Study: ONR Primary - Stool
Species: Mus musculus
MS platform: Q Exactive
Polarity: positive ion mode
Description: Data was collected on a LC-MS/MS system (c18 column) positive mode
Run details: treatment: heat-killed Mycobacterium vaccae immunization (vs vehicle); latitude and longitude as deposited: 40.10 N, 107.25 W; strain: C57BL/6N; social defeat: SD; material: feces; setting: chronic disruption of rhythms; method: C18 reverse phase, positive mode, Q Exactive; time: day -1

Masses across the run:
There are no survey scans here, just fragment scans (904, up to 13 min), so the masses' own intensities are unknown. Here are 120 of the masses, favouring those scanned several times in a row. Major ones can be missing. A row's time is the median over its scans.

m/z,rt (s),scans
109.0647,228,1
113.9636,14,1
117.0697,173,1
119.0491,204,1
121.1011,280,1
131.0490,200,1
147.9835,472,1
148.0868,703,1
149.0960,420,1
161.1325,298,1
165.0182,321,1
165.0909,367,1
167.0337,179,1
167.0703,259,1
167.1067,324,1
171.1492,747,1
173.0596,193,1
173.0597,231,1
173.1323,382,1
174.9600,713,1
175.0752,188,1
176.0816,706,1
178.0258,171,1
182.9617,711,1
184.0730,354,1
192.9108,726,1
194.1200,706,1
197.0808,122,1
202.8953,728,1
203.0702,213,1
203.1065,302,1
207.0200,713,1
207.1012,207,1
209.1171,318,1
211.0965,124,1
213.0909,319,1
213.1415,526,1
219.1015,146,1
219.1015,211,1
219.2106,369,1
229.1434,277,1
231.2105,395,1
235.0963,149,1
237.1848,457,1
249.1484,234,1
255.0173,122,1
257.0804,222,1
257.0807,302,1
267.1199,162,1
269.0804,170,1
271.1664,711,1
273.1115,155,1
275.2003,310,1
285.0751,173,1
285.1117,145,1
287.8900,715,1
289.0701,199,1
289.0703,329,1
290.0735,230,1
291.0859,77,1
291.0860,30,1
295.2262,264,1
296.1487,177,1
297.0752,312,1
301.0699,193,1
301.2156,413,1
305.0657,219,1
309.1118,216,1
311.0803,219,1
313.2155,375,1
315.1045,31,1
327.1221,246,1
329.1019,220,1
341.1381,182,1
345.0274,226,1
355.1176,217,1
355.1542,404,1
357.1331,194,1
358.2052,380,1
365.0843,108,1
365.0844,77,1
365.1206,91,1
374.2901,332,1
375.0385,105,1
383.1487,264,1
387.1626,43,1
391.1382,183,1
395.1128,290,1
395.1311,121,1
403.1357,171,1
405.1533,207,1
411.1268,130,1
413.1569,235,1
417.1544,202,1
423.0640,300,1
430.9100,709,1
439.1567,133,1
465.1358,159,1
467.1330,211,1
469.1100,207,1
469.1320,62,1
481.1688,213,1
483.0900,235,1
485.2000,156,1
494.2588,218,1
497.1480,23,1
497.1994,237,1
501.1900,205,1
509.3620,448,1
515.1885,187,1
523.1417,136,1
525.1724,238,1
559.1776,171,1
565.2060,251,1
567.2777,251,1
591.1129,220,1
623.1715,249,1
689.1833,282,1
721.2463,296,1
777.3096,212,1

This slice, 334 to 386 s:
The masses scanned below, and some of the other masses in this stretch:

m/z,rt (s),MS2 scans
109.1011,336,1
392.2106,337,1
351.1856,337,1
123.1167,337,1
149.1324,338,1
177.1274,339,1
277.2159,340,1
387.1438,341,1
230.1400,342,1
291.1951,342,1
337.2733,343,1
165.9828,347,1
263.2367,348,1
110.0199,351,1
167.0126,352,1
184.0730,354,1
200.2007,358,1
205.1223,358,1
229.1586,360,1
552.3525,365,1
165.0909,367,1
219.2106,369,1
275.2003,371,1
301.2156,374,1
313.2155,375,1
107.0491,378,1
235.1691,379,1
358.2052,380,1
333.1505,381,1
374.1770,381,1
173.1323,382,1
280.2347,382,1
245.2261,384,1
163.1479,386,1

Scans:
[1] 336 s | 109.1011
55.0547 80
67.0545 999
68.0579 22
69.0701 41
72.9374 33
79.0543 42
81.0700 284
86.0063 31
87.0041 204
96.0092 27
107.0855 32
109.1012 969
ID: Ion formula C8H13+; adduct and structure open. (p = 1.00).
Annotated peaks:
  55.0547 = C4H7+
  67.0545 = C5H7+
  69.0701 = C5H9+
  79.0543 = C6H7+
  81.0700 = C6H9+
  109.1012 = C8H13+ precursor

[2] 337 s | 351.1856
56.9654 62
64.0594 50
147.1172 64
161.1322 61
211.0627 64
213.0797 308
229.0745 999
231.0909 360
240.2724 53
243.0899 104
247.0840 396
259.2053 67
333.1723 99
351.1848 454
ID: Low-mass fragments fit 161.1322 C12H17+, 147.1172 C11H15+. Formula: undetermined. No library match.

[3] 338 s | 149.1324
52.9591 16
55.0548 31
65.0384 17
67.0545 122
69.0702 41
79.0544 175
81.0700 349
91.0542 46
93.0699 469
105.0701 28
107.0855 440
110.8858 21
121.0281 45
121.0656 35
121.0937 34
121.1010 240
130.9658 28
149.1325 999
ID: Ion formula C11H17+; adduct and structure open. (p = 1.00).
Annotated peaks:
  55.0548 = C4H7+
  67.0545 = C5H7+
  69.0702 = C5H9+
  79.0544 = C6H7+
  81.0700 = C6H9+
  91.0542 = C7H7+
  93.0699 = C7H9+
  105.0701 = C8H9+
  107.0855 = C8H11+
  121.1010 = C9H13+
  149.1325 = C11H17+ precursor

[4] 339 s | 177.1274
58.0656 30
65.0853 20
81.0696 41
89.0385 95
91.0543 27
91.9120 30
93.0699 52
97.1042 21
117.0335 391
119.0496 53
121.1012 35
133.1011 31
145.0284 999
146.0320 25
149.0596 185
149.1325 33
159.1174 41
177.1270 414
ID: Ion formula C12H17O+; adduct and structure open. This scan alone may not settle the call. Some main peaks are unassigned, so the spectrum may be mixed.

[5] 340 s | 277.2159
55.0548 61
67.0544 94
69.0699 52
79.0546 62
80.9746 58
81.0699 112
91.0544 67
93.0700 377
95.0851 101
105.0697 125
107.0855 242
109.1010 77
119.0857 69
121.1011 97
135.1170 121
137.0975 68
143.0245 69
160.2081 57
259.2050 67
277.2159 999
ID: Tentatively the lipid FA 18:3;O (C18H30O3, [M+H-H2O]+). (p = 0.70).
Annotated peaks:
  55.0548 = C4H7+
  67.0544 = C5H7+
  69.0699 = C5H9+
  79.0546 = C6H7+
  81.0699 = C6H9+
  91.0544 = C7H7+
  93.0700 = C7H9+
  95.0851 = C7H11+
  105.0697 = C8H9+
  107.0855 = C8H11+
  109.1010 = C8H13+
  119.0857 = C9H11+
  121.1011 = C9H13+
  135.1170 = C10H15+
  259.2050 = C18H27O+
  277.2159 = C18H29O2+ precursor

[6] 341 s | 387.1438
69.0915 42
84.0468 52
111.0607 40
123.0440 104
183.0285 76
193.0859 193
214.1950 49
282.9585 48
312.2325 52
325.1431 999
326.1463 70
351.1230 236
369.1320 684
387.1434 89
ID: Likely formula C21H22O7 ([M+H]+, ion C21H23O7+). (p = 0.71).
Annotated peaks:
  123.0440 = C7H7O2+
  183.0285 = C8H7O5+
  193.0859 = C11H13O3+
  325.1431 = C20H21O4+
  351.1230 = C21H19O5+
  369.1320 = C21H21O6+
  387.1434 = C21H23O7+ precursor
Chance of each structure for C21H22O7 [M+H]+:
  COc1c(C=CC(C)(O)CO)ccc2c1C(=O)OCc1cc(C)cc(O)c1O2 0.08
  Pestalotiollide A, C=C(C)C(O)C(O)c1ccc2c(c1OC)C(=O)OCc1cc(C)cc(O)c1O2 0.07
  not listed 0.85

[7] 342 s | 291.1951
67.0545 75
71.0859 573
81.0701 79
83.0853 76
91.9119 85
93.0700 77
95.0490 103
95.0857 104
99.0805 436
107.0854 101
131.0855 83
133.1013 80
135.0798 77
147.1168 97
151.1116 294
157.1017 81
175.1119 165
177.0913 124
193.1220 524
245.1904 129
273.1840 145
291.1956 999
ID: Ion formula C18H27O3+; adduct and structure open. (p = 1.00).
Annotated peaks:
  67.0545 = C5H7+
  71.0859 = C5H11+
  81.0701 = C6H9+
  83.0853 = C6H11+
  93.0700 = C7H9+
  95.0490 = C6H7O+
  95.0857 = C7H11+
  99.0805 = C6H11O+
  107.0854 = C8H11+
  131.0855 = C10H11+
  133.1013 = C10H13+
  135.0798 = C9H11O+
  147.1168 = C11H15+
  151.1116 = C10H15O+
  157.1017 = C12H13+
  175.1119 = C12H15O+
  177.0913 = C11H13O2+
  193.1220 = C12H17O2+
  245.1904 = C17H25O+
  273.1840 = C18H25O2+
  291.1956 = C18H27O3+ precursor

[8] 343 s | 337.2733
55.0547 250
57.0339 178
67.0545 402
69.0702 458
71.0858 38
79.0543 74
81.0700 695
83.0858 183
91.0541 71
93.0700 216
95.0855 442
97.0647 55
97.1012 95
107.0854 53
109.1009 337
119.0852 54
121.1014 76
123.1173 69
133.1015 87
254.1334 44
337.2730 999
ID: Ion formula C21H37O3+; adduct and structure open. (p = 1.00).
Annotated peaks:
  55.0547 = C4H7+
  57.0339 = C3H5O+
  67.0545 = C5H7+
  69.0702 = C5H9+
  71.0858 = C5H11+
  79.0543 = C6H7+
  81.0700 = C6H9+
  83.0858 = C6H11+
  91.0541 = C7H7+
  93.0700 = C7H9+
  95.0855 = C7H11+
  97.0647 = C6H9O+
  97.1012 = C7H13+
  107.0854 = C8H11+
  109.1009 = C8H13+
  119.0852 = C9H11+
  121.1014 = C9H13+
  123.1173 = C9H15+
  133.1015 = C10H13+
  337.2730 = C21H37O3+ precursor

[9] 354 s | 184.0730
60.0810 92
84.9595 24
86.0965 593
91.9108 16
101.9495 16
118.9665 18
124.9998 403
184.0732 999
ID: Ion formula C5H15NO4P+; adduct and structure open. (p = 1.00).
Annotated peaks:
  60.0810 = C3H10N+
  86.0965 = C5H12N+
  124.9998 = C2H6O4P+
  184.0732 = C5H15NO4P+ precursor
Chance of each structure for C5H14NO4P [M]+:
  Phosphocholine, C[N+](C)(C)CCOP(=O)([O-])O 0.48
  not listed 0.52

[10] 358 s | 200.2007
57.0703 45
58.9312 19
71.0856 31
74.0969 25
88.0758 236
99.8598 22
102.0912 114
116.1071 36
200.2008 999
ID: Likely formula C12H25NO ([M+H]+, ion C12H26NO+). (p = 0.97). Class: Fatty Acyls.
Annotated peaks:
  57.0703 = C4H9+
  71.0856 = C5H11+
  74.0969 = C4H12N+
  88.0758 = C4H10NO+
  102.0912 = C5H12NO+
  116.1071 = C6H14NO+
  200.2008 = C12H26NO+ precursor
Chance of each structure for C12H25NO [M+H]+:
  Dodecanamide, CCCCCCCCCCCC(N)=O 0.38
  N,N-Dimethyldecanamide, CCCCCCCCCC(=O)N(C)C 0.06
  not listed 0.56

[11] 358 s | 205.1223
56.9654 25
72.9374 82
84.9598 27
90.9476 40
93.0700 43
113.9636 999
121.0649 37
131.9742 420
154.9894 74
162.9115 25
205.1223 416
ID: Likely inorganic or metal-containing ion. (p = 0.80)

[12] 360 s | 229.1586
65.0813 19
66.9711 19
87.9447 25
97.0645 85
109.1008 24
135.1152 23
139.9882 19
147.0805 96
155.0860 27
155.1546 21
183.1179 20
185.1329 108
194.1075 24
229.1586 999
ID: Best ion formula, uncertain: C16H21O+. (p = 0.85).
Annotated peaks:
  97.0645 = C6H9O+
  109.1008 = C8H13+
  147.0805 = C10H11O+
  155.0860 = C12H11+
  185.1329 = C14H17+
  229.1586 = C16H21O+ precursor

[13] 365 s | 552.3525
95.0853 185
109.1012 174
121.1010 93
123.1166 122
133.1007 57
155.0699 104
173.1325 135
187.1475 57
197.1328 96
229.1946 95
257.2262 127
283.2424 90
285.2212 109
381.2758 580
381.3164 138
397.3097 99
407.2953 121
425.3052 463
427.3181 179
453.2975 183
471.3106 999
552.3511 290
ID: Best ion formula, uncertain: C30H50NO8+. (p = 0.69).
Annotated peaks:
  95.0853 = C7H11+
  109.1012 = C8H13+
  121.1010 = C9H13+
  123.1166 = C9H15+
  133.1007 = C10H13+
  155.0699 = C8H11O3+
  173.1325 = C13H17+
  187.1475 = C14H19+
  197.1328 = C15H17+
  229.1946 = C17H25+
  257.2262 = C19H29+
  283.2424 = C21H31+
  285.2212 = C20H29O+
  381.3164 = C27H41O+
  397.3097 = C27H41O2+
  407.2953 = C28H39O2+
  425.3052 = C28H41O3+
  471.3106 = C29H43O5+
  552.3511 = C30H50NO8+ precursor

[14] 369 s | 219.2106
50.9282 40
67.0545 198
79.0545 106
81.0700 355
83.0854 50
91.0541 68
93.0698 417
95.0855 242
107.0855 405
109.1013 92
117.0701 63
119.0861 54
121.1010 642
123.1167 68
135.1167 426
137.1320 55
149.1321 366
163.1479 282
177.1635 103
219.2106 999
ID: Ion formula C16H27+; adduct and structure open. (p = 1.00).
Annotated peaks:
  67.0545 = C5H7+
  79.0545 = C6H7+
  81.0700 = C6H9+
  83.0854 = C6H11+
  91.0541 = C7H7+
  93.0698 = C7H9+
  95.0855 = C7H11+
  107.0855 = C8H11+
  109.1013 = C8H13+
  119.0861 = C9H11+
  121.1010 = C9H13+
  123.1167 = C9H15+
  135.1167 = C10H15+
  137.1320 = C10H17+
  149.1321 = C11H17+
  163.1479 = C12H19+
  177.1635 = C13H21+
  219.2106 = C16H27+ precursor

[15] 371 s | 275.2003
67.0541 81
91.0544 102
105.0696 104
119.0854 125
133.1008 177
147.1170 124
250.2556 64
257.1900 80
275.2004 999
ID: Ion formula C18H27O2+; adduct and structure open. (p = 1.00). Class: Fatty Acyls.
Annotated peaks:
  67.0541 = C5H7+
  91.0544 = C7H7+
  105.0696 = C8H9+
  119.0854 = C9H11+
  133.1008 = C10H13+
  147.1170 = C11H15+
  257.1900 = C18H25O+
  275.2004 = C18H27O2+ precursor

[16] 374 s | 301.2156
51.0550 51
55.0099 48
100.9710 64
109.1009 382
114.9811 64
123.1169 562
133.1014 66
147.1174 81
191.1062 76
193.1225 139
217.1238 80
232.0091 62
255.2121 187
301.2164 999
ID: Ion formula C20H29O2+; adduct and structure open. (p = 1.00).
Annotated peaks:
  109.1009 = C8H13+
  123.1169 = C9H15+
  133.1014 = C10H13+
  147.1174 = C11H15+
  191.1062 = C12H15O2+
  193.1225 = C12H17O2+
  301.2164 = C20H29O2+ precursor
Chance of each structure for C20H28O2 [M+H]+:
  Grandiflorenic acid, C=C1CC23CCC4C(C)(C(=O)O)CCCC4(C)C2=CCC1C3 0.12
  C=C(C)C1=CC2=CCC3C(C)(C(=O)O)CCCC3(C)C2CC1 0.12
  C=CC1=C2C=CC3C(C)(C(=O)O)CCCC3(C)C2CCC1C 0.07
  C=C1CC2C1CC=C1C2CCC2C(C)(C(=O)O)CCCC12C 0.03
  not listed 0.66

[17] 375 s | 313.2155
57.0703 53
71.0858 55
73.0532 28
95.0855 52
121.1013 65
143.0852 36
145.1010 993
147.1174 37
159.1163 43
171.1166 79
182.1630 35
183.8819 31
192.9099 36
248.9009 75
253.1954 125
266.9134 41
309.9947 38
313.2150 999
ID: Ion formula C21H29O2+; adduct and structure open. (p = 0.99).
Annotated peaks:
  57.0703 = C4H9+
  71.0858 = C5H11+
  95.0855 = C7H11+
  121.1013 = C9H13+
  145.1010 = C11H13+
  159.1163 = C12H15+
  171.1166 = C13H15+
  253.1954 = C19H25+
  313.2150 = C21H29O2+ precursor

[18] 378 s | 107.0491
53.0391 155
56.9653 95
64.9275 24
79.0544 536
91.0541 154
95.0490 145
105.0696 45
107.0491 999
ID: Ion formula C7H7O+; adduct and structure open. (p = 1.00).
Annotated peaks:
  53.0391 = C4H5+
  79.0544 = C6H7+
  107.0491 = C7H7O+ precursor

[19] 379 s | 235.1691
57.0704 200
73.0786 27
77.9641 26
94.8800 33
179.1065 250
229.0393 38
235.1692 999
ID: Likely formula C15H22O2 ([M+H]+, ion C15H23O2+). (p = 0.96).
Annotated peaks:
  57.0704 = C4H9+
  179.1065 = C11H15O2+
  235.1692 = C15H23O2+ precursor
Chance of each structure for C15H22O2 [M+H]+:
  3,5-Ditert-butyl-4-hydroxybenzaldehyde, CC(C)(C)c1cc(C=O)cc(C(C)(C)C)c1O 0.47
  3,5-Di-tert-butylsalicylaldehyde, CC(C)(C)c1cc(C=O)c(O)c(C(C)(C)C)c1 0.06
  1-(4-butoxyphenyl)pentan-1-one, CCCCOc1ccc(C(=O)CCCC)cc1 0.03
  not listed 0.44

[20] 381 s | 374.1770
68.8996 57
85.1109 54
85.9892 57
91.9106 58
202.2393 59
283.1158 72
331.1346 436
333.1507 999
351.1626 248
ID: Likely metal adduct ion. (p = 0.58)

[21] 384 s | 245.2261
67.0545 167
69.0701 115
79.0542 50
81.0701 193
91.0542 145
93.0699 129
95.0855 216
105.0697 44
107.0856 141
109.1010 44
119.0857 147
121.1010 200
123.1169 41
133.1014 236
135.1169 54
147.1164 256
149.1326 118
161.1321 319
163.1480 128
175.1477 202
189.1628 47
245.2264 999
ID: Ion formula C18H29+; adduct and structure open. (p = 1.00).
Annotated peaks:
  67.0545 = C5H7+
  69.0701 = C5H9+
  79.0542 = C6H7+
  81.0701 = C6H9+
  91.0542 = C7H7+
  93.0699 = C7H9+
  95.0855 = C7H11+
  105.0697 = C8H9+
  107.0856 = C8H11+
  109.1010 = C8H13+
  119.0857 = C9H11+
  121.1010 = C9H13+
  123.1169 = C9H15+
  133.1014 = C10H13+
  135.1169 = C10H15+
  147.1164 = C11H15+
  149.1326 = C11H17+
  161.1321 = C12H17+
  163.1480 = C12H19+
  175.1477 = C13H19+
  189.1628 = C14H21+
  245.2264 = C18H29+ precursor

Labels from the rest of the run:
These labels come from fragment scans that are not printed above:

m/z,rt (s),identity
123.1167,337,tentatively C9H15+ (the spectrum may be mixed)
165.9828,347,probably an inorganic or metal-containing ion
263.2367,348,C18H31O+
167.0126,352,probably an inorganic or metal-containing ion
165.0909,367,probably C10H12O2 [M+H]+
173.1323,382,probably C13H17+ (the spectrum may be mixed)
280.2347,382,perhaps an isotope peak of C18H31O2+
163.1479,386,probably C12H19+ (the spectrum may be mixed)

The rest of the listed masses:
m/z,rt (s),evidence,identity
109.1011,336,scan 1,C8H13+
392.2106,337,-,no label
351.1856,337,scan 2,no label
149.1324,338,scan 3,C11H17+
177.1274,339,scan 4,probably C12H17O+ (the spectrum may be mixed)
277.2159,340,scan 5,"tentatively FA 18:3;O, C18H30O3 [M+H-H2O]+"
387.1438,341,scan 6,probably C21H22O7 [M+H]+
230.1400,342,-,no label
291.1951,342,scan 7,C18H27O3+
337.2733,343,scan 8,C21H37O3+
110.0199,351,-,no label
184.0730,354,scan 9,C5H15NO4P+
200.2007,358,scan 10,probably C12H25NO [M+H]+
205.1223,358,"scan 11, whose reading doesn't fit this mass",no label
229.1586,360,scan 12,tentatively C16H21O+
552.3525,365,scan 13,tentatively C30H50NO8+
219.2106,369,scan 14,C16H27+
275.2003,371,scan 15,C18H27O2+
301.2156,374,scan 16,C20H29O2+
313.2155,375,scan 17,C21H29O2+
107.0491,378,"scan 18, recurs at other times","C7H7O+ (perhaps background, or a peak's tail)"
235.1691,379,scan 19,probably C15H22O2 [M+H]+
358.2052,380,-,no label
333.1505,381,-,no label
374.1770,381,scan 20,probably a metal adduct ion
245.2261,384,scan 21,C18H29+